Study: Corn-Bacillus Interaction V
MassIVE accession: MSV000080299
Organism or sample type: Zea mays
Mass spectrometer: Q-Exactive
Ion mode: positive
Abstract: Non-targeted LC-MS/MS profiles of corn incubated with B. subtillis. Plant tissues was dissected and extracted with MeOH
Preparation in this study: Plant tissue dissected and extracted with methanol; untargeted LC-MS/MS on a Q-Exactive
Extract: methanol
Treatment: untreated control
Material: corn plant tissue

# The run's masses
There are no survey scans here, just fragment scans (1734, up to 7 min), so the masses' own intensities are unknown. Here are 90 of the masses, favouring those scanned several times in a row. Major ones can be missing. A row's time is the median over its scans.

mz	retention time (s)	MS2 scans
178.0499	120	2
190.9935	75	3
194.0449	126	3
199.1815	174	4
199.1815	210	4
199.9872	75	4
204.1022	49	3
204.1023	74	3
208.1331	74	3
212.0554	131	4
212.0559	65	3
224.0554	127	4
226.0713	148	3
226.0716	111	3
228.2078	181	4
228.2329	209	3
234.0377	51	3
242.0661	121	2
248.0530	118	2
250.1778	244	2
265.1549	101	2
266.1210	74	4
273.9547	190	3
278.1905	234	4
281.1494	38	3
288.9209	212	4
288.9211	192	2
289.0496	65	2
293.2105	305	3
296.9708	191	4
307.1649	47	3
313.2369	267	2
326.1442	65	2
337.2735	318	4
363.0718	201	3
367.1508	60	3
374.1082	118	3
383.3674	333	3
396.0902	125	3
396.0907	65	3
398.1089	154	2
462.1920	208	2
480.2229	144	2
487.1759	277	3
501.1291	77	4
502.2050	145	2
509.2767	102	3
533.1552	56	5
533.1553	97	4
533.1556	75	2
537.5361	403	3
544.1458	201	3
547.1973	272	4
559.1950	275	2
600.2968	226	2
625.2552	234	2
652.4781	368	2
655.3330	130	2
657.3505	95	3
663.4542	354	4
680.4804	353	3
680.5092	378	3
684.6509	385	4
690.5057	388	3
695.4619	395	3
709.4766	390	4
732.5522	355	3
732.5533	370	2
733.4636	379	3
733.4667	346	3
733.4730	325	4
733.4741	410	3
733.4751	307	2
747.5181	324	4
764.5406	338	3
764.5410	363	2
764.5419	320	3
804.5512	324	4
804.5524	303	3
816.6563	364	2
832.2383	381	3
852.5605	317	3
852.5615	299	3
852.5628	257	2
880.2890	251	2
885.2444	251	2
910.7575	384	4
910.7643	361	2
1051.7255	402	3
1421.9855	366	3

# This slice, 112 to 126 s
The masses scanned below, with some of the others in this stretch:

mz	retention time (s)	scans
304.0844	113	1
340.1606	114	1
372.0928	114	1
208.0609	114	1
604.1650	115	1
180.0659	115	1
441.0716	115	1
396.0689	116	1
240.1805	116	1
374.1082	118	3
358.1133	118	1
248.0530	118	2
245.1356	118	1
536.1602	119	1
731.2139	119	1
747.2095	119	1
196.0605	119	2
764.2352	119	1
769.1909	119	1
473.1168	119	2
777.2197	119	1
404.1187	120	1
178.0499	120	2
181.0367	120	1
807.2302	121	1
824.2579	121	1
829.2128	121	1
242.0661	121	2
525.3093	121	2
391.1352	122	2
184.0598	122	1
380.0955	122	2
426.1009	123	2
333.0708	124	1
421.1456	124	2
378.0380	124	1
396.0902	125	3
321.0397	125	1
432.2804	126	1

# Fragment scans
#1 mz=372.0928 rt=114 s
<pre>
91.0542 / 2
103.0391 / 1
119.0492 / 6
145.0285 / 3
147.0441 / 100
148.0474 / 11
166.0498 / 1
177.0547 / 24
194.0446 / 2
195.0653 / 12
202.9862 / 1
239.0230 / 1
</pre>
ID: Best ion formula, uncertain: C15H18NO10+. (p = 0.52).
Peak assignments:
195.0653 = C10H11O4+
177.0547 = C10H9O3+
147.0441 = C9H7O2+
119.0492 = C8H7O+

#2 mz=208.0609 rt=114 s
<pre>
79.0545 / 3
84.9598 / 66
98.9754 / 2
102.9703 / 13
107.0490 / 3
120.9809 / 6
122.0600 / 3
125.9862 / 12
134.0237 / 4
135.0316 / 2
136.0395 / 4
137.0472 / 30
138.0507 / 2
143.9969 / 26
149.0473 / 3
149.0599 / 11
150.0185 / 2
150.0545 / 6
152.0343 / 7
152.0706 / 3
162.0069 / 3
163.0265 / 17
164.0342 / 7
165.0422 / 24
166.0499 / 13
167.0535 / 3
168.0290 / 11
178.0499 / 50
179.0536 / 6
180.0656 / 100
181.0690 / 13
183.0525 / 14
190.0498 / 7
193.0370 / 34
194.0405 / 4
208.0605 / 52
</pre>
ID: Likely calcium adduct ion: CaC4H14N3O4+. (p = 0.82)

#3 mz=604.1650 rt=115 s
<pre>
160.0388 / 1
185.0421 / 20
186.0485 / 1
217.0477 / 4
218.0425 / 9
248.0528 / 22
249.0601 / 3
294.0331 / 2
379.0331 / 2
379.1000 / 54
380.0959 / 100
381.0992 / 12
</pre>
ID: Likely formula C26H31NO14 ([M+Na]+, ion C26H31NNaO14+). (p = 0.76).
Peak assignments:
379.1000 = C16H20NaO9+
248.0528 = C10H11NNaO5+
218.0425 = C9H9NNaO4+
185.0421 = C6H10NaO5+

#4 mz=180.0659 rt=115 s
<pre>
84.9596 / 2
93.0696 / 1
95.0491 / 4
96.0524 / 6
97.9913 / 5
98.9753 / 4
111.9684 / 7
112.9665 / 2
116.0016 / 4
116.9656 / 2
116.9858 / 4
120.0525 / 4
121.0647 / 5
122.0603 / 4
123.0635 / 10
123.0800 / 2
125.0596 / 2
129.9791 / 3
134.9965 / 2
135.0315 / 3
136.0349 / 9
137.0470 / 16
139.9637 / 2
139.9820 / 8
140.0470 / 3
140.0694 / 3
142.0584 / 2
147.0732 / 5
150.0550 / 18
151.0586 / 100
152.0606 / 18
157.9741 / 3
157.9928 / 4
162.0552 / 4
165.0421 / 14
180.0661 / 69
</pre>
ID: Composition C9H10NO3+; not identified further. May be an in-source fragment.

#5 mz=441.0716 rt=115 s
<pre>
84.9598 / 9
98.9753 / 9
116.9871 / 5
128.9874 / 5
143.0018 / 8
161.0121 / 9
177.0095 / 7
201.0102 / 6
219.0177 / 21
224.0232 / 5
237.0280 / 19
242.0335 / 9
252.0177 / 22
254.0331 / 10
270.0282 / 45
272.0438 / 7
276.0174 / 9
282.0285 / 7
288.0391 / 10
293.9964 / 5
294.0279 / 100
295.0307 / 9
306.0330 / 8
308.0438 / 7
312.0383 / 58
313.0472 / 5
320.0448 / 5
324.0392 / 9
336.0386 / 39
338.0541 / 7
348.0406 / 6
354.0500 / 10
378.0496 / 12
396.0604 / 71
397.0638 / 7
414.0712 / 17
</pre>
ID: Reads as metal adduct ion. (p = 0.64)

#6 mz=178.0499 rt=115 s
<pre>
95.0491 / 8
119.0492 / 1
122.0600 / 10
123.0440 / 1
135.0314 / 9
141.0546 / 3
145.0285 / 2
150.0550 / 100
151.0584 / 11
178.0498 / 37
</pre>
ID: Composition C9H8NO3+; not identified further. (p = 1.00).
Peak assignments:
178.0498 = precursor
150.0550 = C8H8NO2+
122.0600 = C7H8NO+
95.0491 = C6H7O+

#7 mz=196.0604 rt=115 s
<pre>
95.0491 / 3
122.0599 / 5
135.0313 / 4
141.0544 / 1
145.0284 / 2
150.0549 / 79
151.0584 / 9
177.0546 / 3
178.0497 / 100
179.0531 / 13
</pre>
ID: Composition C9H10NO4+; not identified further. (p = 1.00).
Peak assignments:
178.0497 = C9H8NO3+
150.0549 = C8H8NO2+
122.0599 = C7H8NO+

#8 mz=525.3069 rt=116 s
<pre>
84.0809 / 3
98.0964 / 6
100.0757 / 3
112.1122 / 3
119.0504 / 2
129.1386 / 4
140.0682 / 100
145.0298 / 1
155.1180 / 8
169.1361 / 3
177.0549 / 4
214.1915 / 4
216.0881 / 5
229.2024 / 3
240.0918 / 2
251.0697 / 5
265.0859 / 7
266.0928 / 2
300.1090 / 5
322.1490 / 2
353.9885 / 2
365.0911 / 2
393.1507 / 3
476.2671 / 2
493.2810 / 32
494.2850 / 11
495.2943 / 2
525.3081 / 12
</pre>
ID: Composition C29H41N4O5+; not identified further. A better scan would help confirm this.

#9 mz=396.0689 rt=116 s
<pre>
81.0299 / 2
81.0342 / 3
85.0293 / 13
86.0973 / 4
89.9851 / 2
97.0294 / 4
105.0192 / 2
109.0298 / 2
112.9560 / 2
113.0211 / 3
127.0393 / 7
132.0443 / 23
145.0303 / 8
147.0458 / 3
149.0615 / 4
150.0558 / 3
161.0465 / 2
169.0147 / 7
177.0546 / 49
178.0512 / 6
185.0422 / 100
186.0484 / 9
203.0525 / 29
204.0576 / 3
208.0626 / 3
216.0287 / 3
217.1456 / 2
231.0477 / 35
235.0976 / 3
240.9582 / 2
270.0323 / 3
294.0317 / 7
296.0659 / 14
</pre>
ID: Best ion formula, uncertain: C15H19KNO9+. Another ion of the same compound would help confirm this.

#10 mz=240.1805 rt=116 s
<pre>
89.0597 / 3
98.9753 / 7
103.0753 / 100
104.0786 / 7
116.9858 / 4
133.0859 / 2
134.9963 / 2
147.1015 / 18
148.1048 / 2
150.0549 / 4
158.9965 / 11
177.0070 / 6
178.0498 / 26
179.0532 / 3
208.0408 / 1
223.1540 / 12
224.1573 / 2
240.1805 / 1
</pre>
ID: Best structure, with high confidence: Tetraglyme, COCCOCCOCCOCCOC (C10H22O5, [M+NH4]+). (p = 0.95).
Peak assignments:
240.1805 = precursor
223.1540 = C10H23O5+
147.1015 = C7H15O3+
103.0753 = C5H11O2+
Possible structures for C10H22O5 [M+NH4]+ (probability):
Tetraglyme, COCCOCCOCCOCCOC, p=0.95
something else, p=0.05

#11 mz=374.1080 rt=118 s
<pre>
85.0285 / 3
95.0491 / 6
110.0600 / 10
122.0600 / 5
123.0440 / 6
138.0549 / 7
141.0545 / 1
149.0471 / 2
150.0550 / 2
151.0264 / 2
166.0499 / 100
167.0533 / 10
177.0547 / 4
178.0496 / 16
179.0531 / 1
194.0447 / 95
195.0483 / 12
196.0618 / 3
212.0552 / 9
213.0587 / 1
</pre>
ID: Tentative: DIMBOA + O-Hex (C15H19NO10, [M+H]+), COc1ccc2c(c1)OC(OC1OC(CO)C(O)C(O)C1O)C(=O)N2O, or a close isomer.
Peak assignments:
212.0552 = C9H10NO5+
194.0447 = C9H8NO4+
178.0496 = C9H8NO3+
166.0499 = C8H8NO3+
138.0549 = C7H8NO2+
122.0600 = C7H8NO+
110.0600 = C6H8NO+
95.0491 = C6H7O+
85.0285 = C4H5O2+

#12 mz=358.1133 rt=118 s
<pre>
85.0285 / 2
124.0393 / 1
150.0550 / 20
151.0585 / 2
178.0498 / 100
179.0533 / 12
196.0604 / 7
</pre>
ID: Likely HMBOA + O-Hex, COc1ccc2c(c1)OC(OC1OC(CO)C(O)C(O)C1O)C(=O)N2 or a close isomer (C15H19NO9, [M+H]+). (p = 0.75).
Peak assignments:
196.0604 = C9H10NO4+
178.0498 = C9H8NO3+
150.0550 = C8H8NO2+

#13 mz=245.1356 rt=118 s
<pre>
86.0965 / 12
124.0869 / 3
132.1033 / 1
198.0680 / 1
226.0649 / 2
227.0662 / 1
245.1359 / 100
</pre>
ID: Appears at about the same time as scan 10, and together they fit one molecule, C10H22O5, as [M+NH4]+ there and [M+Na]+ here. Without that clue: Low-mass fragments fit 86.0965 C5H12N+. Possible markers: 86.0965 (leucine or isoleucine immonium).

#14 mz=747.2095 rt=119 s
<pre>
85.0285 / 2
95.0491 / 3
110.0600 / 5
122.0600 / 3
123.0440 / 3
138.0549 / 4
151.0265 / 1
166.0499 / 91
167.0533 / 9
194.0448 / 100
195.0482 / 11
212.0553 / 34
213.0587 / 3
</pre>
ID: Appears at about the same time as scan 11, and the two masses fit one molecule, C15H19NO10, as [M+H]+ there and [2M+H]+ here. That would make the ion C30H39N2O20+.
Peak assignments:
212.0553 = C9H10NO5+
194.0448 = C9H8NO4+
166.0499 = C8H8NO3+
138.0549 = C7H8NO2+
110.0600 = C6H8NO+

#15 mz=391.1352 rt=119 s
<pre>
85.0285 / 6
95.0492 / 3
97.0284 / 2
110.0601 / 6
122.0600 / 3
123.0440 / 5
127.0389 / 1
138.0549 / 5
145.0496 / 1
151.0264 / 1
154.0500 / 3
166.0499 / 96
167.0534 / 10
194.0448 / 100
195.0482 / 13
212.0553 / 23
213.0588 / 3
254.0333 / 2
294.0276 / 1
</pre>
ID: Appears at about the same time as scan 11, and together they fit one molecule, C15H19NO10, as [M+H]+ there and [M+NH4]+ here. DIMBOA + O-Hex, COc1ccc2c(c1)OC(OC1OC(CO)C(O)C(O)C1O)C(=O)N2O or a close isomer (C15H19NO10, [M+NH4]+). (p = 0.90).
Peak assignments:
212.0553 = C9H10NO5+
194.0448 = C9H8NO4+
166.0499 = C8H8NO3+
138.0549 = C7H8NO2+
123.0440 = C7H7O2+
110.0601 = C6H8NO+
85.0285 = C4H5O2+

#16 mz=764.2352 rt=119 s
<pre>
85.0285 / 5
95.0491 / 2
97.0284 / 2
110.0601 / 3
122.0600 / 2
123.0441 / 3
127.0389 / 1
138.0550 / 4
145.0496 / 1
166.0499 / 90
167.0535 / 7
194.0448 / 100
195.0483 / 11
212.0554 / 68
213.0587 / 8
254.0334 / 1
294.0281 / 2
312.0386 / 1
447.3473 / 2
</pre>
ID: Comes out with scan 15, and together they fit one molecule, C15H19NO10, as [M+NH4]+ there and [2M+NH4]+ here. That would make the ion C30H42N3O20+.
Peak assignments:
212.0554 = C9H10NO5+
194.0448 = C9H8NO4+
166.0499 = C8H8NO3+
138.0550 = C7H8NO2+
85.0285 = C4H5O2+

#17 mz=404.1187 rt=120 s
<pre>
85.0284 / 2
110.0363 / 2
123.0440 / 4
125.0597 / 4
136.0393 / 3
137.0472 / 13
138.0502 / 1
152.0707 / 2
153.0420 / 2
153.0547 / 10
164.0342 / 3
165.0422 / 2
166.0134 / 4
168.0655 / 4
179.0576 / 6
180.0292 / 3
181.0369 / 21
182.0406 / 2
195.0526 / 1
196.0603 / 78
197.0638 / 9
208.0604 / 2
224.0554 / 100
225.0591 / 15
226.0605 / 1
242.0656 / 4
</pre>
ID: Tentatively COc1ccc2c(c1OC)OC(OC1OC(CO)C(O)C(O)C1O)C(=O)N2O or a related isomer (C16H21NO11, [M+H]+). (p = 0.58).
Peak assignments:
242.0656 = C10H12NO6+
224.0554 = C10H10NO5+
196.0603 = C9H10NO4+
181.0369 = C8H7NO4+•
153.0547 = C8H9O3+
137.0472 = C7H7NO2+•

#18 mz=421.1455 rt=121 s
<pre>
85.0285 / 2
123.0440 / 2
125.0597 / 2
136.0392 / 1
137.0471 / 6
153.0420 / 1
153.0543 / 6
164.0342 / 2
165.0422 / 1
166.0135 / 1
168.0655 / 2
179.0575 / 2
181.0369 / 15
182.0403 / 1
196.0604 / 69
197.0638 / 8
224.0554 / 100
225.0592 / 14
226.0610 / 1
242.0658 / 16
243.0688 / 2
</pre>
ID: Appears at about the same time as scan 17, and together they fit one molecule, C16H21NO11, as [M+H]+ there and [M+NH4]+ here. Likely COc1ccc2c(c1OC)OC(OC1OC(CO)C(O)C(O)C1O)C(=O)N2O or a close isomer (C16H21NO11, [M+NH4]+). (p = 0.72). Likely class: Organooxygen compounds.
Peak assignments:
242.0658 = C10H12NO6+
224.0554 = C10H10NO5+
196.0604 = C9H10NO4+
181.0369 = C8H7NO4+•
153.0543 = C8H9O3+

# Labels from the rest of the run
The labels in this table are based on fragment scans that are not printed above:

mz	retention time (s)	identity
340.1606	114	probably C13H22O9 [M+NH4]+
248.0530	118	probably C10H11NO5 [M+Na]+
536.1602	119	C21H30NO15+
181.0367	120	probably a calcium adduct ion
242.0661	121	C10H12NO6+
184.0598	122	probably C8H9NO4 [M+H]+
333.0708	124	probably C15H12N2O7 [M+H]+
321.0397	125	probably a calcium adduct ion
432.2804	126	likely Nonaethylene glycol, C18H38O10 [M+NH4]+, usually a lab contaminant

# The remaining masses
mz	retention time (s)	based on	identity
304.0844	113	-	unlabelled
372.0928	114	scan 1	tentatively C15H18NO10+
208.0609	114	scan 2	probably a calcium adduct ion
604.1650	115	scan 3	probably C26H31NO14 [M+Na]+
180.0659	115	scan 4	probably C9H10NO3+
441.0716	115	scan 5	probably a metal adduct ion
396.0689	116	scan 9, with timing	probably [M+K]+ of the molecule that gives 358.1133 (likely HMBOA + O-Hex or an isomer)
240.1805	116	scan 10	Tetraglyme, C10H22O5 [M+NH4]+, usually a lab contaminant
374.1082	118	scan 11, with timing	probably [M+H]+ of the molecule that gives 391.1352 (DIMBOA + O-Hex or an isomer)
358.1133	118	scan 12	likely HMBOA + O-Hex or an isomer, C15H19NO9 [M+H]+
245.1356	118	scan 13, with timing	probably [M+Na]+ of the molecule that gives 240.1805 (Tetraglyme), usually a lab contaminant
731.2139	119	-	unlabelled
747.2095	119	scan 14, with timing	probably [2M+H]+ of the molecule that gives 391.1352 (DIMBOA + O-Hex or an isomer)
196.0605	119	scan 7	C9H10NO4+
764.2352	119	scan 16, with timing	probably [2M+NH4]+ of the molecule that gives 391.1352 (DIMBOA + O-Hex or an isomer)
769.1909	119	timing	probably [2M+Na]+ of the molecule that gives 391.1352 (DIMBOA + O-Hex or an isomer)
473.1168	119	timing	probably [2M+Na]+ of the molecule that gives 248.0530 (C10H11NO5)
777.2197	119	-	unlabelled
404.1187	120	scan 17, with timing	probably [M+H]+ of the molecule that gives 421.1456 (C16H21NO11)
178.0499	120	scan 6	C9H8NO3+
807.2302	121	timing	probably [2M+H]+ of the molecule that gives 421.1456 (C16H21NO11)
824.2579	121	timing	probably [2M+NH4]+ of the molecule that gives 421.1456 (C16H21NO11)
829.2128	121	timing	probably [2M+Na]+ of the molecule that gives 421.1456 (C16H21NO11)
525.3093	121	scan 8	probably C29H41N4O5+
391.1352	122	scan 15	DIMBOA + O-Hex or an isomer, C15H19NO10 [M+NH4]+
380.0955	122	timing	probably [M+Na]+ of the molecule that gives 358.1133 (likely HMBOA + O-Hex or an isomer)
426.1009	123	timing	probably [M+Na]+ of the molecule that gives 421.1456 (C16H21NO11)
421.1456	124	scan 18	likely COc1ccc2c(c1OC)OC(OC1OC(CO)C(O)C(O)C1O)C(=O)N2O or an isomer, C16H21NO11 [M+NH4]+
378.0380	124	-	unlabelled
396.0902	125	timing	probably [M+Na]+ of the molecule that gives 391.1352 (DIMBOA + O-Hex or an isomer)

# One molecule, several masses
- At 116 s, 2 masses probably come from one molecule, Tetraglyme (C10H22O5), usually a lab contaminant: 240.1805 [M+NH4]+ and 245.1356 [M+Na]+.
- At 118 s, 3 masses probably come from one molecule, likely HMBOA + O-Hex or an isomer (C15H19NO9): 358.1133 [M+H]+, 380.0955 [M+Na]+ and 396.0689 [M+K]+.
- At 118 s, 2 masses probably come from one molecule, C10H11NO5: 248.0530 [M+Na]+ and 473.1168 [2M+Na]+.
- At 122 s, 6 masses probably come from one molecule, DIMBOA + O-Hex or an isomer (C15H19NO10): 391.1352 [M+NH4]+, 374.1082 [M+H]+, 396.0902 [M+Na]+, 747.2095 [2M+H]+, 769.1909 [2M+Na]+ and 764.2352 [2M+NH4]+.
- At 124 s, 6 masses probably come from one molecule, likely COc1ccc2c(c1OC)OC(OC1OC(CO)C(O)C(O)C1O)C(=O)N2O or an isomer (C16H21NO11): 421.1456 [M+NH4]+, 404.1187 [M+H]+, 426.1009 [M+Na]+, 807.2302 [2M+H]+, 829.2128 [2M+Na]+ and 824.2579 [2M+NH4]+.